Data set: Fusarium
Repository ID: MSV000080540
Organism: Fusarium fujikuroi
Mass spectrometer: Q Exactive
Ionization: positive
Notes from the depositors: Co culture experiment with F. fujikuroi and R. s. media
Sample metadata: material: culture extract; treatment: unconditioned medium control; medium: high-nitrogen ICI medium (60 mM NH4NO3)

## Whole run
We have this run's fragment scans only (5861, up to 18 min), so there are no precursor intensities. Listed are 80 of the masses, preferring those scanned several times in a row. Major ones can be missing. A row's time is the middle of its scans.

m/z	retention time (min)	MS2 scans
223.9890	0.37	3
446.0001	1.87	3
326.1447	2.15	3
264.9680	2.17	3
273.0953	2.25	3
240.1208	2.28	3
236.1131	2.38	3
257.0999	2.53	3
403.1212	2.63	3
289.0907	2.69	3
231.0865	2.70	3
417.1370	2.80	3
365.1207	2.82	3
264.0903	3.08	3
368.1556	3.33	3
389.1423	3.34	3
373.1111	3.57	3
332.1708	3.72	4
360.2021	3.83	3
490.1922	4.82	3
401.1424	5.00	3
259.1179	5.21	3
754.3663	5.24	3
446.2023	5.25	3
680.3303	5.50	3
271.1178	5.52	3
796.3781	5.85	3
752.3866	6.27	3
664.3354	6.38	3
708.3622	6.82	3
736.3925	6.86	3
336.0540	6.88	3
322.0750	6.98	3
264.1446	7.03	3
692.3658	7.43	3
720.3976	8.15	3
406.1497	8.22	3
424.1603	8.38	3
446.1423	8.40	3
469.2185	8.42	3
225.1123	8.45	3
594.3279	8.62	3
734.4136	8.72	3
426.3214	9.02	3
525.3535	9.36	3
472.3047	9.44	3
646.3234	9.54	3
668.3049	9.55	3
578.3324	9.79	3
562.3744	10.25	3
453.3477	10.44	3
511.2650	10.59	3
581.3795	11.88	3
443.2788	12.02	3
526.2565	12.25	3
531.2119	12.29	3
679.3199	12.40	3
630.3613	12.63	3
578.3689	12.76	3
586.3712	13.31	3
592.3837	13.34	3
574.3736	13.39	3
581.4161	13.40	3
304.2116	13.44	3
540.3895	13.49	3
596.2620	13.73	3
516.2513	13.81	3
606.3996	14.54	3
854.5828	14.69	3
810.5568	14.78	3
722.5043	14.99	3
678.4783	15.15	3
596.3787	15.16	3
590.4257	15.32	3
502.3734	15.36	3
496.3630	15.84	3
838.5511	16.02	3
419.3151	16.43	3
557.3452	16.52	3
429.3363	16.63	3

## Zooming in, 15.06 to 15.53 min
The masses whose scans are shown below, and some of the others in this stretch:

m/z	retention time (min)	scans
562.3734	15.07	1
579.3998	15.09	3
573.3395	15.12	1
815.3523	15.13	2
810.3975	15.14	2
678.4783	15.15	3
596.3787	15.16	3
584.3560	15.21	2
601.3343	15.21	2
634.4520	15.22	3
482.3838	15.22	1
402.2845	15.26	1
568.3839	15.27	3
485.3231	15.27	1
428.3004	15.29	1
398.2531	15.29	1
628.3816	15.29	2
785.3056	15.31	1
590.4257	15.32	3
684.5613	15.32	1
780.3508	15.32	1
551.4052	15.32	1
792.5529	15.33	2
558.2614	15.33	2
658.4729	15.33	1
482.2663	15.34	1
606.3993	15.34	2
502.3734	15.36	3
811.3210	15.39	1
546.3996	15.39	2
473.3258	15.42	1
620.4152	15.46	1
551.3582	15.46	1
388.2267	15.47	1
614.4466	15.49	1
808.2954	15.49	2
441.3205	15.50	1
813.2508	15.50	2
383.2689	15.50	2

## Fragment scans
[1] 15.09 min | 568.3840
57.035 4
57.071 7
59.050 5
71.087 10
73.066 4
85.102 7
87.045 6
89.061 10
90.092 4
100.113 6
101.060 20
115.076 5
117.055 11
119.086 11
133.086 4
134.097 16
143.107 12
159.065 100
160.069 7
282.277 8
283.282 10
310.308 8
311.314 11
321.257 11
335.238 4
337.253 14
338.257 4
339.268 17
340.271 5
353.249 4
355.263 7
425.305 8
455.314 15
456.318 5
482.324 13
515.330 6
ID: Likely formula C31H50O8 ([M+NH4]+, ion C31H54NO8+). Confidence 0.84. Likely class: Steroids and steroid derivatives.
Assigned peaks:
482.324 C27H46O7+•
425.305 C28H41O3+
159.065 C7H11O4+
143.107 C8H15O2+
119.086 C9H11+
117.055 C5H9O3+
115.076 C6H11O2+
101.060 C5H9O2+
87.045 C4H7O2+
85.102 C6H13+
71.087 C5H11+
59.050 C3H7O+
57.071 C4H9+

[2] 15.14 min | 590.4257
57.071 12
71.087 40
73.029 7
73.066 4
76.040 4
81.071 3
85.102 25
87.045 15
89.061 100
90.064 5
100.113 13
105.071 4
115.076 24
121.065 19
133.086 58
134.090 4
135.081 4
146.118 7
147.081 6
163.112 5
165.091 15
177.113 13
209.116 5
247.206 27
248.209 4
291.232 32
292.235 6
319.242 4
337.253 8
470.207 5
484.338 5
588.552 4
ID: [M+NH4]+ of C31H56O9; a weak lead is CCCCCCCCCc1ccc(OCCOCCOCCOCCOCCOCCOCCOCCO)cc1 or something close to it. Confidence 0.52. Likely class: Phenol ethers.
Candidates for C31H56O9 [M+NH4]+, with the chance of each:
CCCCCCCCCc1ccc(OCCOCCOCCOCCOCCOCCOCCOCCO)cc1, p=0.42
CCCCCCC(C)(C)c1ccc(OCCOCCOCCOCCOCCOCCOCCOCCO)cc1, p=0.07
CCC(C)CCC(CC)c1ccc(OCCOCCOCCOCCOCCOCCOCCOCCO)cc1, p=0.03
something else, p=0.48
Assigned peaks:
291.232 C19H31O2+
247.206 C17H27O+
165.091 C10H13O2+
163.112 C11H15O+
147.081 C10H11O+
135.081 C9H11O+
121.065 C8H9O+
115.076 C6H11O2+
105.071 C8H9+
87.045 C4H7O2+
85.102 C6H13+
73.066 C4H9O+
73.029 C3H5O2+
71.087 C5H11+
57.071 C4H9+

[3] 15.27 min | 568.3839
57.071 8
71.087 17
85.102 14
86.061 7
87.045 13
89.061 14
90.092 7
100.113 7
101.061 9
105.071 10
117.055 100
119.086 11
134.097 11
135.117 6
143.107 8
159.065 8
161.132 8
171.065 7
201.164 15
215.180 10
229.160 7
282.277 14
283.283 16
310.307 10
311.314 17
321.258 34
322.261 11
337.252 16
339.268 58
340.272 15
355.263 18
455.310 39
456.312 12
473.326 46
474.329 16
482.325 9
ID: Ion formula probably C29H55NNaO8+. This ion alone may not settle the call.

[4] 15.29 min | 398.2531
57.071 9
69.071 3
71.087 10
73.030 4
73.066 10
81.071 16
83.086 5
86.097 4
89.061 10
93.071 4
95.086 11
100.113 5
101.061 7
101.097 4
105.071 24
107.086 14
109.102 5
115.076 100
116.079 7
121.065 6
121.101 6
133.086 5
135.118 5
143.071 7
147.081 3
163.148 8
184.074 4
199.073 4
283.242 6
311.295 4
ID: Ion formula probably C21H36NO6+. Confidence 0.72.
Assigned peaks:
163.148 C12H19+
135.118 C10H15+
121.101 C9H13+
121.065 C8H9O+
115.076 C6H11O2+
109.102 C8H13+
107.086 C8H11+
105.071 C8H9+
101.061 C5H9O2+
100.113 C6H14N+
95.086 C7H11+
93.071 C7H9+
86.097 C5H12N+
83.086 C6H11+
81.071 C6H9+
73.066 C4H9O+
71.087 C5H11+

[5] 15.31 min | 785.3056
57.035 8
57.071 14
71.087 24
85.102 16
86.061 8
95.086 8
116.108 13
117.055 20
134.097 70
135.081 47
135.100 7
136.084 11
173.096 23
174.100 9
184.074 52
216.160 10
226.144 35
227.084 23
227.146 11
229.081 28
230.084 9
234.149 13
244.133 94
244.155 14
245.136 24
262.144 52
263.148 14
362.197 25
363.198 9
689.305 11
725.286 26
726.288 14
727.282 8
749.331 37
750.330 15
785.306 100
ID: Precursor loses HCl to 749.331, C2H4O2 to 725.286. By mass alone: 135.081 C9H11O+, 134.097 C9H12N+, 117.055 C5H9O3+, 116.108 C6H14NO+, 95.086 C7H11+, 86.061 C4H8NO+, 85.102 C6H13+.

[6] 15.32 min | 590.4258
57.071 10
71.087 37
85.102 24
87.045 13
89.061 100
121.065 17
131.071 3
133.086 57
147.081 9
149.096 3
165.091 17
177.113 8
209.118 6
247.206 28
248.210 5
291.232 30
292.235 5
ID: Likely formula C31H56O9 ([M+NH4]+, ion C31H60NO9+). Confidence 0.98. Likely class: Phenol ethers.
Candidates for C31H56O9 [M+NH4]+, with the chance of each:
CCCCCCCCCc1ccc(OCCOCCOCCOCCOCCOCCOCCOCCO)cc1, p=0.42
CCCCCCC(C)(C)c1ccc(OCCOCCOCCOCCOCCOCCOCCOCCO)cc1, p=0.07
CCC(C)CCC(CC)c1ccc(OCCOCCOCCOCCOCCOCCOCCOCCO)cc1, p=0.03
something else, p=0.48
Assigned peaks:
291.232 C19H31O2+
247.206 C17H27O+
209.118 C12H17O3+
165.091 C10H13O2+
147.081 C10H11O+
121.065 C8H9O+
87.045 C4H7O2+
85.102 C6H13+
71.087 C5H11+
57.071 C4H9+

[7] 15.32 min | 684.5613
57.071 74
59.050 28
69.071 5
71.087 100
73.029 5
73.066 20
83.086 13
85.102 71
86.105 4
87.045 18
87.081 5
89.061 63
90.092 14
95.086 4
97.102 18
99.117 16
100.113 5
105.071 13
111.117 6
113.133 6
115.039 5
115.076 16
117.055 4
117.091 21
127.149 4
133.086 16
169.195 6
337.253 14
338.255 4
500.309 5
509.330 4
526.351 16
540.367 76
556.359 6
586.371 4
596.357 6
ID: [M+NH4]+ of C36H74O10; a weak lead is CCCCCCCCCCCCCCCOCC(C)OCC(C)OCC(C)OCCOCCOCCOCCOCCOCCO or something close to it. Confidence 0.51. Likely class: Organooxygen compounds.
Assigned peaks:
337.253 C24H33O+
169.195 C12H25+
117.091 C6H13O2+
115.076 C6H11O2+
115.039 C5H7O3+
113.133 C8H17+
111.117 C8H15+
105.071 C8H9+
99.117 C7H15+
97.102 C7H13+
87.081 C5H11O+
87.045 C4H7O2+
85.102 C6H13+
83.086 C6H11+
73.066 C4H9O+
73.029 C3H5O2+
71.087 C5H11+
69.071 C5H9+
59.050 C3H7O+
57.071 C4H9+

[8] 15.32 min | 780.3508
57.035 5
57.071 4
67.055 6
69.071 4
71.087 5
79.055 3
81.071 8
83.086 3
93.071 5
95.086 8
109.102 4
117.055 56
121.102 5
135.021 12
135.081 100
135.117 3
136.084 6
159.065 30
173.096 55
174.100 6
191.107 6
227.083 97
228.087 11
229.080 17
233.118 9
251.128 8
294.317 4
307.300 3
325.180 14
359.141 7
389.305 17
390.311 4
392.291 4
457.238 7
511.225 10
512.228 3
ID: By mass alone: 135.081 C9H11O+, 117.055 C5H9O3+, 95.086 C7H11+, 81.071 C6H9+.

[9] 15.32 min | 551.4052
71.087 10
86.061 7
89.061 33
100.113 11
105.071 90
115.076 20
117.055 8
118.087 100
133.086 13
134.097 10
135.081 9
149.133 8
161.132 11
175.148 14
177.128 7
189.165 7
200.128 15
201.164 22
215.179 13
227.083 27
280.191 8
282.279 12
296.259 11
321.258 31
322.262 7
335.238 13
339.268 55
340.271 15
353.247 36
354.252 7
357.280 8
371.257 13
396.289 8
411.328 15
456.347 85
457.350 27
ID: Ion formula probably C31H55N2O6+. Confidence 0.69.
Candidates for C31H51NO6 [M+NH4]+, with the chance of each:
CC(=O)OC1CCC2(C)C(C1)CC(O)C1C2CCC2(C)C(C(C)CCC(=O)NC(C(=O)O)C(C)C)CCC12 (in silico), p=0.11
CC(C)C(CO)NC(=O)CCC(C)C1CCC2C3C(OC=O)CC4CC(OC=O)CCC4(C)C3CCC12C, p=0.05
something else, p=0.84
Assigned peaks:
456.347 C29H46NO3+
411.328 C28H43O2+
357.280 C24H37O2+
296.259 C18H34NO2+
282.279 C18H36NO+
280.191 C16H26NO3+
227.083 C13H11N2O2+
215.179 C16H23+
201.164 C15H21+
200.128 C10H18NO3+
189.165 C14H21+
177.128 C12H17O+
175.148 C13H19+
161.132 C12H17+
149.133 C11H17+
135.081 C9H11O+
134.097 C9H12N+
118.087 C5H12NO2+
117.055 C5H9O3+
115.076 C6H11O2+
105.071 C8H9+
100.113 C6H14N+
86.061 C4H8NO+
71.087 C5H11+

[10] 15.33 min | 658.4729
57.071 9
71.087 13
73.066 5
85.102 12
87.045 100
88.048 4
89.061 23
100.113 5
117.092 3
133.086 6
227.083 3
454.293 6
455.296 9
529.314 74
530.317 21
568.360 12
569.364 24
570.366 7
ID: Ion formula probably C32H68NO12+. The call may need more than this one scan. Confidence 0.73.
Assigned peaks:
133.086 C6H13O3+
89.061 C4H9O2+
87.045 C4H7O2+
85.102 C6H13+
73.066 C4H9O+
71.087 C5H11+
57.071 C4H9+

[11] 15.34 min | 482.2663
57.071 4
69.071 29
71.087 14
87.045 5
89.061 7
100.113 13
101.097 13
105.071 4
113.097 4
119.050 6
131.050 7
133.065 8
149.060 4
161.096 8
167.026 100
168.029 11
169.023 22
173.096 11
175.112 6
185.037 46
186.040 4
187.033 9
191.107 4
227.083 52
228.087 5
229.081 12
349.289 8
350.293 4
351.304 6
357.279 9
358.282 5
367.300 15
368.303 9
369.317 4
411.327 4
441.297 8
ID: Likely formula C26H37ClO5 ([M+NH4]+, ion C26H41ClNO5+). Confidence 0.86.
Assigned peaks:
357.279 C24H37O2+
227.083 C12H16ClO2+
185.037 C9H10ClO2+
175.112 C12H15O+
173.096 C12H13O+
167.026 C9H8ClO+
161.096 C11H13O+
149.060 C9H9O2+
133.065 C9H9O+
131.050 C9H7O+
119.050 C8H7O+
105.071 C8H9+
101.097 C6H13O+
87.045 C4H7O2+
71.087 C5H11+
69.071 C5H9+

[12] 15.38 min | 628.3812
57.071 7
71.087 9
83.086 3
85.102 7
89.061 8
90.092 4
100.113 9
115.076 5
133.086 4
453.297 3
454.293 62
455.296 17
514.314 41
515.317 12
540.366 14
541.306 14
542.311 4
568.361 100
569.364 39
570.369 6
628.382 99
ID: Likely formula C34H55NO8 ([M+Na]+, ion C34H55NNaO8+). Confidence 0.85.
Assigned peaks:
628.382 C34H55NNaO8+ (precursor)
568.361 C32H51NNaO6+ (loss of C2H4O2)
540.366 C31H51NNaO5+ (loss of C3H4O3)
514.314 C28H45NNaO6+
454.293 C26H41NNaO4+
115.076 C6H11O2+
100.113 C6H14N+
85.102 C6H13+
71.087 C5H11+
57.071 C4H9+

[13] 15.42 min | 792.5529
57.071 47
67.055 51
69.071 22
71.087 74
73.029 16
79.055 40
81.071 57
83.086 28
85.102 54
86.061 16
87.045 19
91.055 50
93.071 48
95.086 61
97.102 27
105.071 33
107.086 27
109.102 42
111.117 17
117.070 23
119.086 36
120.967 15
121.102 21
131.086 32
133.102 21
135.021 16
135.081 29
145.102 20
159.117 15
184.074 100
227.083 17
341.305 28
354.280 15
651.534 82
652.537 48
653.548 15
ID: Ion formula C45H79NO8P+; adduct and structure open. Confidence 1.00. Likely class: Glycerophospholipids.
Assigned peaks:
354.280 C24H36NO+
341.305 C21H41O3+
227.083 C11H16O3P+
184.074 C5H15NO4P+
159.117 C12H15+
145.102 C11H13+
135.081 C9H11O+
135.021 C4H8O3P+
133.102 C10H13+
131.086 C10H11+
121.102 C9H13+
119.086 C9H11+
117.070 C9H9+
111.117 C8H15+
109.102 C8H13+
107.086 C8H11+
105.071 C8H9+
97.102 C7H13+
95.086 C7H11+
93.071 C7H9+
91.055 C7H7+
87.045 C4H7O2+
86.061 C4H8NO+
85.102 C6H13+
83.086 C6H11+
81.071 C6H9+
79.055 C6H7+
73.029 C3H5O2+
71.087 C5H11+
69.071 C5H9+
67.055 C5H7+
57.071 C4H9+

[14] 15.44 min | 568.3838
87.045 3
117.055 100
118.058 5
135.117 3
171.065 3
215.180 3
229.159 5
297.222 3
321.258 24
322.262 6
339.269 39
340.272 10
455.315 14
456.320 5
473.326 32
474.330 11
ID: Likely formula C31H50O8 ([M+NH4]+, ion C31H54NO8+). Confidence 0.80. Likely class: Steroids and steroid derivatives.
Assigned peaks:
473.326 C29H45O5+
455.315 C29H43O4+
229.159 C16H21O+
117.055 C5H9O3+

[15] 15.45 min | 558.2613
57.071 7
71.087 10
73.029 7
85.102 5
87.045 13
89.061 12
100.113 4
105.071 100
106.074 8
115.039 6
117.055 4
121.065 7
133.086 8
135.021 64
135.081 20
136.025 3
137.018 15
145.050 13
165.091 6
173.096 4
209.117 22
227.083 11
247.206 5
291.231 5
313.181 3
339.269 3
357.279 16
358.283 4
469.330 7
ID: By mass alone: 135.081 C9H11O+, 133.086 C6H13O3+, 121.065 C8H9O+, 115.039 C5H7O3+, 105.071 C8H9+, 89.061 C4H9O2+, 87.045 C4H7O2+, 85.102 C6H13+, 73.029 C3H5O2+.

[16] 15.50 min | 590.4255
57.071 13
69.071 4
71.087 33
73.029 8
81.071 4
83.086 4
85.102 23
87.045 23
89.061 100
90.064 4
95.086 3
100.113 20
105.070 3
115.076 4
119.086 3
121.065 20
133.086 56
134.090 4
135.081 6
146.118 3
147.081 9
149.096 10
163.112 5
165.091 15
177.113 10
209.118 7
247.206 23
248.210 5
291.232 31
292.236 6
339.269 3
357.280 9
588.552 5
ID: [M+NH4]+ of C31H56O9; a weak lead is CCCCCCCCCc1ccc(OCCOCCOCCOCCOCCOCCOCCOCCO)cc1 or something close to it. Confidence 0.53. Likely class: Phenol ethers.
Candidates for C31H56O9 [M+NH4]+, with the chance of each:
CCCCCCCCCc1ccc(OCCOCCOCCOCCOCCOCCOCCOCCO)cc1, p=0.42
CCCCCCC(C)(C)c1ccc(OCCOCCOCCOCCOCCOCCOCCOCCO)cc1, p=0.07
CCC(C)CCC(CC)c1ccc(OCCOCCOCCOCCOCCOCCOCCOCCO)cc1, p=0.03
something else, p=0.48
Assigned peaks:
291.232 C19H31O2+
247.206 C17H27O+
209.118 C12H17O3+
165.091 C10H13O2+
163.112 C11H15O+
149.096 C10H13O+
147.081 C10H11O+
135.081 C9H11O+
121.065 C8H9O+
87.045 C4H7O2+
85.102 C6H13+
83.086 C6H11+
81.071 C6H9+
73.029 C3H5O2+
71.087 C5H11+
69.071 C5H9+
57.071 C4H9+

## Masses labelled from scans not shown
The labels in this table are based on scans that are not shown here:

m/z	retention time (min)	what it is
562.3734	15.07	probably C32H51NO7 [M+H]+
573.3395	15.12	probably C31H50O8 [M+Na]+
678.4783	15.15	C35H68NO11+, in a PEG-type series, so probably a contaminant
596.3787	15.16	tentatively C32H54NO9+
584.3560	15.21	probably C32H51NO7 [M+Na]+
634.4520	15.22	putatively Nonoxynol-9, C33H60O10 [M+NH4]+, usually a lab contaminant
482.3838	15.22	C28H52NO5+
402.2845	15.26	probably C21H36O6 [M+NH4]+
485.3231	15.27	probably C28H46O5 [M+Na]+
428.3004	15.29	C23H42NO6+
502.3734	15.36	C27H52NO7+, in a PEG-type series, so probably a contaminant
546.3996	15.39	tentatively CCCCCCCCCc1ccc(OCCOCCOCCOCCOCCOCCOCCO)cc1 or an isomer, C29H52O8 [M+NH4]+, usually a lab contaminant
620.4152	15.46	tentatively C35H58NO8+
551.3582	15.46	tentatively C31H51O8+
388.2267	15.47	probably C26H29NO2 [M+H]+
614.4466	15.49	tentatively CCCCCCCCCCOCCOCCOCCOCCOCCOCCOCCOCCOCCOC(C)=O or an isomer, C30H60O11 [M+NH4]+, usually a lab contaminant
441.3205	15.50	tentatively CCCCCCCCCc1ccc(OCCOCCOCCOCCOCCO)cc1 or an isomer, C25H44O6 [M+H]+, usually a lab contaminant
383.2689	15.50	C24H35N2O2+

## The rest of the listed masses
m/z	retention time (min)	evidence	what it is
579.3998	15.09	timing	probably [M+NH4]+ of the molecule that gives 562.3734 (C32H51NO7)
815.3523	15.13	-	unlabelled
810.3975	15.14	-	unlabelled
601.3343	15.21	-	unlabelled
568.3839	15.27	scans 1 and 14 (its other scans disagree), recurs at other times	probably C31H50O8 [M+NH4]+ (perhaps background, or a peak's tail)
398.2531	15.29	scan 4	tentatively C21H36NO6+
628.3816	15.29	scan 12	probably C34H55NO8 [M+Na]+
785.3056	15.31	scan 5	unlabelled
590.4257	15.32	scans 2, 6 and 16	tentatively CCCCCCCCCc1ccc(OCCOCCOCCOCCOCCOCCOCCOCCO)cc1 or an isomer, C31H56O9 [M+NH4]+, usually a lab contaminant
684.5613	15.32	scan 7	tentatively CCCCCCCCCCCCCCCOCC(C)OCC(C)OCC(C)OCCOCCOCCOCCOCCOCCO or an isomer, C36H74O10 [M+NH4]+, usually a lab contaminant
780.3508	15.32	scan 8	unlabelled
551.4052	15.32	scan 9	tentatively C31H55N2O6+
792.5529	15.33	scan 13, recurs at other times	C45H79NO8P+ (perhaps background, or a peak's tail)
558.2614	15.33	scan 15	unlabelled
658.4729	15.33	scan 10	tentatively C32H68NO12+
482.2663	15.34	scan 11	probably C26H37ClO5 [M+NH4]+
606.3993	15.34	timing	probably [M+H]+ of the molecule that gives 628.3816 (C34H55NO8)
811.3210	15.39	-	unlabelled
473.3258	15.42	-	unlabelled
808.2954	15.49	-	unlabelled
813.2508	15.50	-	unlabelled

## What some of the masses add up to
- At 15.07 min, 2 masses probably come from one molecule, C32H51NO7: 562.3734 [M+H]+ and 579.3998 [M+NH4]+.
- At 15.29 min, 2 masses probably come from one molecule, C34H55NO8: 628.3816 [M+Na]+ and 606.3993 [M+H]+.